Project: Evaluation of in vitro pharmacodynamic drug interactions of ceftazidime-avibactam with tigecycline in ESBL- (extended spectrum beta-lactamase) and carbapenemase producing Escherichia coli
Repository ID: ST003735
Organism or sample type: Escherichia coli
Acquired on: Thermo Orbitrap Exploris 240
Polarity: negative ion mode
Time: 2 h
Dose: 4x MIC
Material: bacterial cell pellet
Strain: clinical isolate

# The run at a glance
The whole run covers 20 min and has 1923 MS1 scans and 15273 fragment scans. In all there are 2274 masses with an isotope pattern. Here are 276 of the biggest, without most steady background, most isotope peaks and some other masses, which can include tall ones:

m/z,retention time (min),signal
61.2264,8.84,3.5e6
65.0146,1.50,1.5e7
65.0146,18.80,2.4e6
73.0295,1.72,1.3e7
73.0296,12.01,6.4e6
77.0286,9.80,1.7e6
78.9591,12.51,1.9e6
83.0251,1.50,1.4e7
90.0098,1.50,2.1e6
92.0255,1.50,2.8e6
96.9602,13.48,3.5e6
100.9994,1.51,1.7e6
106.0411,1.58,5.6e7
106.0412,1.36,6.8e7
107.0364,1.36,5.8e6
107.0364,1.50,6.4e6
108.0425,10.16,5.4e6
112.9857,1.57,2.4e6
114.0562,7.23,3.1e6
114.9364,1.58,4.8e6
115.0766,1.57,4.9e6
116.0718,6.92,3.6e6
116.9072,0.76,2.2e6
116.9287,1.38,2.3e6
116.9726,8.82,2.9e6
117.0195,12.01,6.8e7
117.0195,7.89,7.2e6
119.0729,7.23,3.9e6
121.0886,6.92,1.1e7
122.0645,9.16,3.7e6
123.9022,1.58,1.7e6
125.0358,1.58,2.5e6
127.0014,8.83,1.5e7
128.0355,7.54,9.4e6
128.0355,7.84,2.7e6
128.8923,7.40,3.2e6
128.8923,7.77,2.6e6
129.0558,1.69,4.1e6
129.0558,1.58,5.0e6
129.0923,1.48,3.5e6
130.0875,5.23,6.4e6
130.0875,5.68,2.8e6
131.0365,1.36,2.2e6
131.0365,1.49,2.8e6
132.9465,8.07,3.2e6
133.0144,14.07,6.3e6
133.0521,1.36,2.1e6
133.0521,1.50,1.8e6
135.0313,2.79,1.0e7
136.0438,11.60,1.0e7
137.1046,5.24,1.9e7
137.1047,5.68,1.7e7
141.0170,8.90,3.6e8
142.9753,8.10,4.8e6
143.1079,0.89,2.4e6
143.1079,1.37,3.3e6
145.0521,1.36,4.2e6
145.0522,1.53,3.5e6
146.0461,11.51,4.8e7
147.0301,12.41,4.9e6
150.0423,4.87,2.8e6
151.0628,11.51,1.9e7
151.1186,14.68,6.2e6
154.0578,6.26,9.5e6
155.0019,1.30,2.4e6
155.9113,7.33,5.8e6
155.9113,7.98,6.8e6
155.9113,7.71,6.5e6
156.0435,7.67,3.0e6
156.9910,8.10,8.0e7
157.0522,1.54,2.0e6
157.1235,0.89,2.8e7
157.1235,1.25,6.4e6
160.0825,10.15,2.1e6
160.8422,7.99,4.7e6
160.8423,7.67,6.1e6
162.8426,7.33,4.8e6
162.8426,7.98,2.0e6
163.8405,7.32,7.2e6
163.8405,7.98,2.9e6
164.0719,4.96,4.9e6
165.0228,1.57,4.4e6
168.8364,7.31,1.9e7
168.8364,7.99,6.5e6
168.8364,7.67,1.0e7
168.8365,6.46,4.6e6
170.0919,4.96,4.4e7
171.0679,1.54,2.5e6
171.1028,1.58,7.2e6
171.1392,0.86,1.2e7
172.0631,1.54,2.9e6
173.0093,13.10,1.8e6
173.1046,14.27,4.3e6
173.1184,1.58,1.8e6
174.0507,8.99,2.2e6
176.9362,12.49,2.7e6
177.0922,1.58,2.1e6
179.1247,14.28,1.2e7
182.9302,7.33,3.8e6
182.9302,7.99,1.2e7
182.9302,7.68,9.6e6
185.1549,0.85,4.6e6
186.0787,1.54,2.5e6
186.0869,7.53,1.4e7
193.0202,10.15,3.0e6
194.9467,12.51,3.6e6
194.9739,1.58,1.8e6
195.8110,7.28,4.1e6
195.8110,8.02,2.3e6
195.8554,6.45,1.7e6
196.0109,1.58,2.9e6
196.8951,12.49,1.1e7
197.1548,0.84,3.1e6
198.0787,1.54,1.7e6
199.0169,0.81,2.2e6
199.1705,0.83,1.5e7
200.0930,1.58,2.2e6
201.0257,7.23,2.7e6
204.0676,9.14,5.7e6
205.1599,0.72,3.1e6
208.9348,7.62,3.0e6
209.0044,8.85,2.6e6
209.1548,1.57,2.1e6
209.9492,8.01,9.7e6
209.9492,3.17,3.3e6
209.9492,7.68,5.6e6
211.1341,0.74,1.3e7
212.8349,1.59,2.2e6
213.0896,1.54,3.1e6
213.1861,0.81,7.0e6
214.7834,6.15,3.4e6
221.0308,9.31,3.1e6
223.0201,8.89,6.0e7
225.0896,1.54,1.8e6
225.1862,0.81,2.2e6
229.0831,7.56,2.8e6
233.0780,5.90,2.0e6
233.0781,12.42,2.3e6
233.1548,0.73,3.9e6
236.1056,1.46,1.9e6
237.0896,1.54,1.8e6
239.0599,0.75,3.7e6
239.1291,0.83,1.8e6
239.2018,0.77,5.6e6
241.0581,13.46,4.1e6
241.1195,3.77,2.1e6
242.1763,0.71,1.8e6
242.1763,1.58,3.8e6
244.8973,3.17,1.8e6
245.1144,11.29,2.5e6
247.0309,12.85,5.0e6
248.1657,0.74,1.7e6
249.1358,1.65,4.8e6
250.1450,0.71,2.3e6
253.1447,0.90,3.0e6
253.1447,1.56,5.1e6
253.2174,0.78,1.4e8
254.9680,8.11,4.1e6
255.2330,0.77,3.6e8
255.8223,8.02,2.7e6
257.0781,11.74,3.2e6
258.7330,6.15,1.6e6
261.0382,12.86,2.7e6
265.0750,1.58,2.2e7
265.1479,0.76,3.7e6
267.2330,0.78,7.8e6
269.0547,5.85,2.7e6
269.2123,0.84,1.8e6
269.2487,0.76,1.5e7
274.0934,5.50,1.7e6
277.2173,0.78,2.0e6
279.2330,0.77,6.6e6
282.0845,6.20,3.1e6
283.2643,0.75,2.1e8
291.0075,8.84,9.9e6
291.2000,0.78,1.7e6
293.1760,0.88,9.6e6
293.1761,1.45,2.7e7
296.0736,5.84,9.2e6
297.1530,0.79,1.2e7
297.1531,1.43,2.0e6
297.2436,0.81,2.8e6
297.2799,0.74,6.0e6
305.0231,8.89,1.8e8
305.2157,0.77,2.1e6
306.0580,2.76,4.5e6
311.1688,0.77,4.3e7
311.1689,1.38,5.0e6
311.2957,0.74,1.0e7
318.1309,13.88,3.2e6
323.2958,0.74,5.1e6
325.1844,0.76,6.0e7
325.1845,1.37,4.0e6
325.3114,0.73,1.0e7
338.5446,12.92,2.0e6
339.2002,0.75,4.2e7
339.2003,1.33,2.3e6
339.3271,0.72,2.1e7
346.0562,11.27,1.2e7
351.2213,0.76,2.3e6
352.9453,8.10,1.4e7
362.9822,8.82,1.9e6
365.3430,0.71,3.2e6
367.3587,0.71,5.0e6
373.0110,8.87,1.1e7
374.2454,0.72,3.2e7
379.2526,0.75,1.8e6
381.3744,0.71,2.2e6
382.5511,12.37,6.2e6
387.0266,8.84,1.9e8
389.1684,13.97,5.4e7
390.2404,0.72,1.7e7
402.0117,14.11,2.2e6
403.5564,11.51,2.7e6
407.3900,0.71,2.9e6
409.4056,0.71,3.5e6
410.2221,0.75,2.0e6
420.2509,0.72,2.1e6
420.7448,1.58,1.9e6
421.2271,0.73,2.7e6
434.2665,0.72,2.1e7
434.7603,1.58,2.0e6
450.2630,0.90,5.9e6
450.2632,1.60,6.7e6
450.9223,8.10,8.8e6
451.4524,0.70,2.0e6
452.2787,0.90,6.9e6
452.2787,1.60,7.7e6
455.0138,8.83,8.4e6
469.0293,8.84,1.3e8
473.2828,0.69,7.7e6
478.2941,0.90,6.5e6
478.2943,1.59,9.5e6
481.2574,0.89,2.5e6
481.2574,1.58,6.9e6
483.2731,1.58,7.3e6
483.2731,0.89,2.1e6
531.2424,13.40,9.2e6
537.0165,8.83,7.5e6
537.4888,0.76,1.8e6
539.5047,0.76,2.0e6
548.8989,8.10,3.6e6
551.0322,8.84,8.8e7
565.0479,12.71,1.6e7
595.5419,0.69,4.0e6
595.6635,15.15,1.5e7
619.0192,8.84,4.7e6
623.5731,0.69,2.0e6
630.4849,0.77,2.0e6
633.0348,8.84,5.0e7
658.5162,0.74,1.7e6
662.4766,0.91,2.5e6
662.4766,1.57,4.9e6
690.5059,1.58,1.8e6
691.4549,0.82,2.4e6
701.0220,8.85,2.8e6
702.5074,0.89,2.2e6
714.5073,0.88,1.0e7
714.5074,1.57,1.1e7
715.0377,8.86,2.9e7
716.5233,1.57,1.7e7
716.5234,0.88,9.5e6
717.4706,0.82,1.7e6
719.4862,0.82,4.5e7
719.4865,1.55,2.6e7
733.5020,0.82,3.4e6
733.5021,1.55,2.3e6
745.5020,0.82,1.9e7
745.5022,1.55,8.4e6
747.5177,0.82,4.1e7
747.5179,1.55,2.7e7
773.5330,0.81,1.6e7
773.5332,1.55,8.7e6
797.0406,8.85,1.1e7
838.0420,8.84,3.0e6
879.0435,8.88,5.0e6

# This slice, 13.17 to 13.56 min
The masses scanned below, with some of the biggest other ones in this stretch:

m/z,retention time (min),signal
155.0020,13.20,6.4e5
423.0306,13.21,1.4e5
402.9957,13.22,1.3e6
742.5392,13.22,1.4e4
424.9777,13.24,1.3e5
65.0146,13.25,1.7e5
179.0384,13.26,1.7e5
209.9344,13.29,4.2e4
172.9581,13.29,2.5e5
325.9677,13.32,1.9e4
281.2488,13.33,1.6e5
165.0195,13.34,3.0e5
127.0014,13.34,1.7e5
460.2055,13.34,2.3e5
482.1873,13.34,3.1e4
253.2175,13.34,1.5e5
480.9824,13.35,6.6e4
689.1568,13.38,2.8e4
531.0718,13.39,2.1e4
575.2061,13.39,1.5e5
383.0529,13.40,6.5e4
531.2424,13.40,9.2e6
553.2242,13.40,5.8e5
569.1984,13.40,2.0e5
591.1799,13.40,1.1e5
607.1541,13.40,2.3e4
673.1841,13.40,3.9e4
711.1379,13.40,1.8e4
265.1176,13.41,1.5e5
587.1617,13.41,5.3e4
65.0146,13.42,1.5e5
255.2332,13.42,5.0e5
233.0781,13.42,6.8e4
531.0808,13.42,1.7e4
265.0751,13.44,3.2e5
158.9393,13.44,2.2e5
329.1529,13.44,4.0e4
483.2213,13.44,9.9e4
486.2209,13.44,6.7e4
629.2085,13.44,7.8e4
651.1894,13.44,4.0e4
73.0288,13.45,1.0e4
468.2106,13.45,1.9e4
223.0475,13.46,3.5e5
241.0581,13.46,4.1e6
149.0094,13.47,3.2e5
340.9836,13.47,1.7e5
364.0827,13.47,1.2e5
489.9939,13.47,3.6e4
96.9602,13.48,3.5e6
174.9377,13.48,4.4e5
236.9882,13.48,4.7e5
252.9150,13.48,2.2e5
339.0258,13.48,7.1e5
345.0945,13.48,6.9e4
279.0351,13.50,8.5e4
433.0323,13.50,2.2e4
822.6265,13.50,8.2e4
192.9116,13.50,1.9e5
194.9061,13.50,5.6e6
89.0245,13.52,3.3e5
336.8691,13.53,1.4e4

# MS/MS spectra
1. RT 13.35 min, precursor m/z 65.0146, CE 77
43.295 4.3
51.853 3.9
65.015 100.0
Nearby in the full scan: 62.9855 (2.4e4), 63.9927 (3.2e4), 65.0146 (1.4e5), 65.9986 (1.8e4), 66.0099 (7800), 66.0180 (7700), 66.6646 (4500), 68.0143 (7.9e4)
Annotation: Composition C3HN2-; not identified further. This scan alone may not settle the call.

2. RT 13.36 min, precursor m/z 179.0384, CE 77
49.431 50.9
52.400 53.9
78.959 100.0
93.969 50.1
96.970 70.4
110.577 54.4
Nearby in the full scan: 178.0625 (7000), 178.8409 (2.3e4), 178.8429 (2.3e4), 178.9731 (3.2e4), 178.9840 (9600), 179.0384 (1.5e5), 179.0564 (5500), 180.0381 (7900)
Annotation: Best ion formula, uncertain: C6H11O4S-. This scan alone may not settle the call. Some main peaks are unassigned, so the spectrum may be mixed.

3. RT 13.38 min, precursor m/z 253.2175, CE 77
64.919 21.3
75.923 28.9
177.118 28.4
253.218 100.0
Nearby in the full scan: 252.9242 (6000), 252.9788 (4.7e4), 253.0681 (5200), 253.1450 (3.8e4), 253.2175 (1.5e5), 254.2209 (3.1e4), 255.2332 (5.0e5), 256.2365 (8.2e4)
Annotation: Composition C16H29O2-; not identified further.

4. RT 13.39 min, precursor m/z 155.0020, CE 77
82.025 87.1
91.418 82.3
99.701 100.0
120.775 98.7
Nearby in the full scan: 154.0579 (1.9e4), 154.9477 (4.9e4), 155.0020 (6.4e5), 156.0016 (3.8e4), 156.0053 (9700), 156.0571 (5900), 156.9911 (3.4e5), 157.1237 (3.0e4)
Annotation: Best ion formula, uncertain: C3H7O5S-. This scan alone may not settle the call. Some main peaks are unassigned, so the spectrum may be mixed.

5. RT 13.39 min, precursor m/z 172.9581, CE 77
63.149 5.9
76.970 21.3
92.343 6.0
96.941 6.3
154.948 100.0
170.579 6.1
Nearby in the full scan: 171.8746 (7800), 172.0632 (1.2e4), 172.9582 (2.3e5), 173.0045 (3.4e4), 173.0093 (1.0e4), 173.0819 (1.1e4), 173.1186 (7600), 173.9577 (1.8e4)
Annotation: Precursor loses H2O to 154.948. Best ion formula, uncertain: C2H5O5S2-. This scan alone may not settle the call.

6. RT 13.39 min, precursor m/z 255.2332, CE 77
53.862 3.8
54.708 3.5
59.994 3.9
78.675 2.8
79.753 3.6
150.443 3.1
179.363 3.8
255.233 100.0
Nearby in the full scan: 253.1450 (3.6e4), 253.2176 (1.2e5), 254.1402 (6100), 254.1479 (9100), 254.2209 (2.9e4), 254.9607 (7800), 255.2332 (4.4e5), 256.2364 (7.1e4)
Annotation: Composition C16H31O2-; not identified further. This scan alone may not settle the call.

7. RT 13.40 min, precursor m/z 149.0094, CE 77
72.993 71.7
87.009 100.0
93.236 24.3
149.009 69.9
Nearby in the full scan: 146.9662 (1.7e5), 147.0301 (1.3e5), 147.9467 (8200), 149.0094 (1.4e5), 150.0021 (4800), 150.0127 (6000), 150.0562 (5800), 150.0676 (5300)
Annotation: Assigned ions: 87.009 C3H3O3-, 72.993 C2HO3-. Composition C4H5O6-; not identified further.

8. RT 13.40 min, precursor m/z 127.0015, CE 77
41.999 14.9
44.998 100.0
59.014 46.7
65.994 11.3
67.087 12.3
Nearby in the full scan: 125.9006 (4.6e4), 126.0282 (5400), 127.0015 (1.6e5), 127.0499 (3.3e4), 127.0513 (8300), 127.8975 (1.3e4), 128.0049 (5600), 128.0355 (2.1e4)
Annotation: Probably not a sample metabolite as such: salt cluster ion, C3H4O4Na-.

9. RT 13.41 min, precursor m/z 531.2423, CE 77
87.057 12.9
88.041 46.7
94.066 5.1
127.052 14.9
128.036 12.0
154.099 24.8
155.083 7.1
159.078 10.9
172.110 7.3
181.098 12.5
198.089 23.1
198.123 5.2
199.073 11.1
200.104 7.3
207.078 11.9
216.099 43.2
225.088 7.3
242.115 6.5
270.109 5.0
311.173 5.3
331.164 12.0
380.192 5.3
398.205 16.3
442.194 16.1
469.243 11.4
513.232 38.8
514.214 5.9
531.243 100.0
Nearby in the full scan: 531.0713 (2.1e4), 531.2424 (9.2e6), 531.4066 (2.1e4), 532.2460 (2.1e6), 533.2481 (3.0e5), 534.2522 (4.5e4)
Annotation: Precursor loses H2O to 513.232. Assigned product ions: 513.232 C21H33N6O9-, 216.099 C8H14N3O4-, 154.099 C7H12N3O-, 88.041 C3H6NO2-. Tentatively CC(N)C(=O)NC(CCC(=O)NC(CCCC(N)C(=O)O)C(=O)NC(C)C(=O)NC(C)C(=O)O)C(=O)O or a related isomer (C21H36N6O10, [M-H]-). Class: Carboxylic acids and derivatives.
Candidates for C21H36N6O10 [M-H]-, with the chance of each: 0.26 CC(N)C(=O)NC(CCC(=O)NC(CCCC(N)C(=O)O)C(=O)NC(C)C(=O)NC(C)C(=O)O)C(=O)O; 0.74 something else

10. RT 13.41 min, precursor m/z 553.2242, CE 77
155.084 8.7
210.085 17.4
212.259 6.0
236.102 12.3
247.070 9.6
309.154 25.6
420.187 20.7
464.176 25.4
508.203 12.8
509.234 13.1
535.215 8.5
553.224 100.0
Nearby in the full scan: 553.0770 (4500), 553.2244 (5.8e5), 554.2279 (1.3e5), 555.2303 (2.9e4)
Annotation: Elutes with scan 9, and together they fit one molecule, C21H36N6O10, as [M-H]- there and [M+Na-2H]- here. The ion is then C21H34N6NaO10-.

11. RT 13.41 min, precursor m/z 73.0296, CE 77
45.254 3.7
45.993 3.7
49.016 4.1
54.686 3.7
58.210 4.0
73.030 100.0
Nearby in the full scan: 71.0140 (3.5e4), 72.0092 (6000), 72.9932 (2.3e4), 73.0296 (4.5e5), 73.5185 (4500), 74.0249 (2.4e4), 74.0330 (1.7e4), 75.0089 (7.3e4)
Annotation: Composition C3H5O2-; not identified further. This scan alone may not settle the call.

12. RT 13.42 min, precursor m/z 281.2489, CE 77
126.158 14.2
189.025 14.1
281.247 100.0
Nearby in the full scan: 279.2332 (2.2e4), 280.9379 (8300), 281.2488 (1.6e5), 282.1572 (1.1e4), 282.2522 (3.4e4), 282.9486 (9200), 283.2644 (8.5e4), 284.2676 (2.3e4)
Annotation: Composition C18H33O2-; not identified further. This scan alone may not settle the call.

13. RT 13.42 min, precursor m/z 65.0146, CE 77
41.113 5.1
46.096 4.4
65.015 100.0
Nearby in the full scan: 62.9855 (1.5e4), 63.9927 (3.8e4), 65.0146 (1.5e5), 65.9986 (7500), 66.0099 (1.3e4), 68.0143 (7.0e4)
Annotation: Best ion formula, uncertain: C3HN2-. This scan alone may not settle the call.

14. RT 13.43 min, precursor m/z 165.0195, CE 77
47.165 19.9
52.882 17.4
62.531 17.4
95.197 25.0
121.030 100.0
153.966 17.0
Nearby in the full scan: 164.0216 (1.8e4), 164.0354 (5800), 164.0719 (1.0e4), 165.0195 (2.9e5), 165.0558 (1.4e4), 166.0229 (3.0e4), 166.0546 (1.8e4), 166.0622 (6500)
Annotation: Precursor loses CO2 to 121.030. Ion C8H5O4-, likely [M-H]- of C8H6O4; structure open. This scan alone may not settle the call.

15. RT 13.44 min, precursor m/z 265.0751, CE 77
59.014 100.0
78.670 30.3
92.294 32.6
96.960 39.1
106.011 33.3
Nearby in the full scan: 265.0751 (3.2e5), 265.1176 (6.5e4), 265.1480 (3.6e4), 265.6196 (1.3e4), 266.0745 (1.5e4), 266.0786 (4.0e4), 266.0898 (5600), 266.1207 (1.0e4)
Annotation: Composition C10H17O6S-; not identified further. This scan alone may not settle the call.

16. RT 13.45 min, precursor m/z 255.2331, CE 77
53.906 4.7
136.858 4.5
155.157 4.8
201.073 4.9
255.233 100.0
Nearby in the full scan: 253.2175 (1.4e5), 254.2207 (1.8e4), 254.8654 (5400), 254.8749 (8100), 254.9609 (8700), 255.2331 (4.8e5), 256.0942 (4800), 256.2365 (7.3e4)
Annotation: Composition C16H31O2-; not identified further.

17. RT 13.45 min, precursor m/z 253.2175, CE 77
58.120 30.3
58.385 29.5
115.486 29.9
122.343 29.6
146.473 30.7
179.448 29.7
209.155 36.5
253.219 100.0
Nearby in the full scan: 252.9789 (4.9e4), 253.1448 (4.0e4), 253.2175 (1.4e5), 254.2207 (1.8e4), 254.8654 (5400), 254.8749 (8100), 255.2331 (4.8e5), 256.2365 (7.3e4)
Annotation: Composition C16H29O2-; not identified further. This scan alone may not settle the call. Some main peaks are unassigned, so the spectrum may be mixed.

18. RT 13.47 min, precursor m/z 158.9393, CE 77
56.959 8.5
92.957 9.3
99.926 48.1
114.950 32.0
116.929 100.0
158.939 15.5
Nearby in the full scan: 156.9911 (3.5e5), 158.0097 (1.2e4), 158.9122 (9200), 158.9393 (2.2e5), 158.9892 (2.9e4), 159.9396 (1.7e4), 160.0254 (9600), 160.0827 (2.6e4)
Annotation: Likely metal adduct ion.

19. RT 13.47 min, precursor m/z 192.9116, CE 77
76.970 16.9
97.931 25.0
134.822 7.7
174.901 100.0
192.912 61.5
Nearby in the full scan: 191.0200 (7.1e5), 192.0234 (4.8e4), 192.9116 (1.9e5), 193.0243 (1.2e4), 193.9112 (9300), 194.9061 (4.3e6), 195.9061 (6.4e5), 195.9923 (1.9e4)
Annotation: Likely inorganic or metal-containing ion. This scan alone may not settle the call.

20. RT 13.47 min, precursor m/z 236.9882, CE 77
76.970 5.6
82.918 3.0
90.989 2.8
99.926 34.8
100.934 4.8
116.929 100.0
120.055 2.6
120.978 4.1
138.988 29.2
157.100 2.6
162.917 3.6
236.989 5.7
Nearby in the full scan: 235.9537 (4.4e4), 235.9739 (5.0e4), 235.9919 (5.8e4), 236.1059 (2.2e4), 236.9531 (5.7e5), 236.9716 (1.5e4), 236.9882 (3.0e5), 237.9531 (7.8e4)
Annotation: Likely inorganic or metal-containing ion. The spectrum may be mixed.

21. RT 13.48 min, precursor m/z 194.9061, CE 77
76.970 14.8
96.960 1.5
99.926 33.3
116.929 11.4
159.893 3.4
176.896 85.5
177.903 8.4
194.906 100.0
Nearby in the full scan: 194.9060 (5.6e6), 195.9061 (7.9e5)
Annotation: Likely inorganic or metal-containing ion.

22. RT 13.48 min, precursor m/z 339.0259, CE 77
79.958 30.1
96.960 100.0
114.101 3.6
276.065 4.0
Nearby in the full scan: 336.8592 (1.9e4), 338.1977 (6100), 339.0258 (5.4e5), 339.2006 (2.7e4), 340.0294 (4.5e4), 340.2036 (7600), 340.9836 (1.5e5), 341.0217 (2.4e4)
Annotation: Likely inorganic or metal-containing ion.

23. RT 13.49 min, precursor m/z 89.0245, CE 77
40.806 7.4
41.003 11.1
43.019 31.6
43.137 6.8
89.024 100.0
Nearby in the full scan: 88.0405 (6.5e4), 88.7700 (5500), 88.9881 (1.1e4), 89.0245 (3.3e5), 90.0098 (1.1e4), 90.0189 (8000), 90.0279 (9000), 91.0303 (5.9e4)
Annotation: Precursor loses CH2O2 to 43.019. Assigned product ions: 43.019 C2H3O-, 41.003 C2HO-. Composition C3H5O3-; not identified further.

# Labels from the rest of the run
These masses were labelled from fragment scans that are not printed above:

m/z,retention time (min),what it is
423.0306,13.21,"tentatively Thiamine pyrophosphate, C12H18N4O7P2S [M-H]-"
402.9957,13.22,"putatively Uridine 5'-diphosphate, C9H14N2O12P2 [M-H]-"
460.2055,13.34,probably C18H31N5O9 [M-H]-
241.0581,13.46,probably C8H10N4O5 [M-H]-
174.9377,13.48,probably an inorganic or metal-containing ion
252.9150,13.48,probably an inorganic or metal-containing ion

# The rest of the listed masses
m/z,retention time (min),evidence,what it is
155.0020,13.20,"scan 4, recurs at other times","tentatively C3H7O5S- (the spectrum may be mixed) (perhaps background, or a peak's tail)"
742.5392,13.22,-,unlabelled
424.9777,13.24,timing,probably [M+Na-2H]- of the molecule that gives 402.9957 (putatively Uridine 5'-diphosphate)
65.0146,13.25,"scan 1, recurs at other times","probably C3HN2- (perhaps background, or a peak's tail)"
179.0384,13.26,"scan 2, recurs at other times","tentatively C6H11O4S- (the spectrum may be mixed) (perhaps background, or a peak's tail)"
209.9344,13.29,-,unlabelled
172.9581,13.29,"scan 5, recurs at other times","tentatively C2H5O5S2- (perhaps background, or a peak's tail)"
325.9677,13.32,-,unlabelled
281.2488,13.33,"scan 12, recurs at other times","probably C18H33O2- (perhaps background, or a peak's tail)"
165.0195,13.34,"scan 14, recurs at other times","probably C8H6O4 [M-H]- (perhaps background, or a peak's tail)"
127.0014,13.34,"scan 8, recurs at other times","probably a salt cluster ion (perhaps background, or a peak's tail)"
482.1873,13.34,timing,probably [M+Na-2H]- of the molecule that gives 460.2055 (C18H31N5O9)
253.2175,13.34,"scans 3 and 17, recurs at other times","probably C16H29O2- (perhaps background, or a peak's tail)"
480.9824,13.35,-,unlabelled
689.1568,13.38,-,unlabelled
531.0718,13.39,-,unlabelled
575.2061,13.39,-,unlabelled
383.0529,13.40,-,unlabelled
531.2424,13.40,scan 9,"tentatively CC(N)C(=O)NC(CCC(=O)NC(CCCC(N)C(=O)O)C(=O)NC(C)C(=O)NC(C)C(=O)O)C(=O)O or an isomer, C21H36N6O10 [M-H]-"
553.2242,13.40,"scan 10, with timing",probably [M+Na-2H]- of the molecule that gives 531.2424 (C21H36N6O10)
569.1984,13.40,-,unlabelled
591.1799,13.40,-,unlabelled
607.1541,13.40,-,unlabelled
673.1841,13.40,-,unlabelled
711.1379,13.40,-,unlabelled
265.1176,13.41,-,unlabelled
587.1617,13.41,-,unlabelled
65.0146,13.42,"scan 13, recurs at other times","tentatively C3HN2- (perhaps background, or a peak's tail)"
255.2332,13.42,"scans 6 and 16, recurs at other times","probably C16H31O2- (perhaps background, or a peak's tail)"
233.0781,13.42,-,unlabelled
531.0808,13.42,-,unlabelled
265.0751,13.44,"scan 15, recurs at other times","probably C10H17O6S- (perhaps background, or a peak's tail)"
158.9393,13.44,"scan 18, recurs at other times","probably a metal adduct ion (perhaps background, or a peak's tail)"
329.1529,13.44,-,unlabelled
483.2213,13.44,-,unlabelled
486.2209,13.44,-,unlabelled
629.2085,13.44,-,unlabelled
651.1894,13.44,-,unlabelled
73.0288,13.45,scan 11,probably C3H5O2-
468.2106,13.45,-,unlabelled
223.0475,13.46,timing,probably [M-H-H2O]- of the molecule that gives 241.0581 (C8H10N4O5)
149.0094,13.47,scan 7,C4H5O6-
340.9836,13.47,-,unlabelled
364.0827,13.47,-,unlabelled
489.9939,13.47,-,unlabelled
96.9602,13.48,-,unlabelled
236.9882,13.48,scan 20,probably an inorganic or metal-containing ion
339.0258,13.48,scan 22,probably an inorganic or metal-containing ion
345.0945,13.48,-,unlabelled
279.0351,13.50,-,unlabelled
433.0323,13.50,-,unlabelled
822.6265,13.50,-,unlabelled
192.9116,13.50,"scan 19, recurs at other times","probably an inorganic or metal-containing ion (perhaps background, or a peak's tail)"
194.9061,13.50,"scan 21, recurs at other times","probably an inorganic or metal-containing ion (perhaps background, or a peak's tail)"
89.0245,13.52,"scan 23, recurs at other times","C3H5O3- (perhaps background, or a peak's tail)"
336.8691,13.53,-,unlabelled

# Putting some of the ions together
- At 13.22 min, 2 masses probably come from one molecule, putatively Uridine 5'-diphosphate (C9H14N2O12P2): 402.9957 [M-H]- and 424.9777 [M+Na-2H]-.
- At 13.34 min, 2 masses probably come from one molecule, C18H31N5O9: 460.2055 [M-H]- and 482.1873 [M+Na-2H]-.
- At 13.40 min, 2 masses probably come from one molecule, tentatively CC(N)C(=O)NC(CCC(=O)NC(CCCC(N)C(=O)O)C(=O)NC(C)C(=O)NC(C)C(=O)O)C(=O)O or an isomer (C21H36N6O10): 531.2424 [M-H]- and 553.2242 [M+Na-2H]-.
- At 13.46 min, 2 masses probably come from one molecule, C8H10N4O5: 241.0581 [M-H]- and 223.0475 [M-H-H2O]-.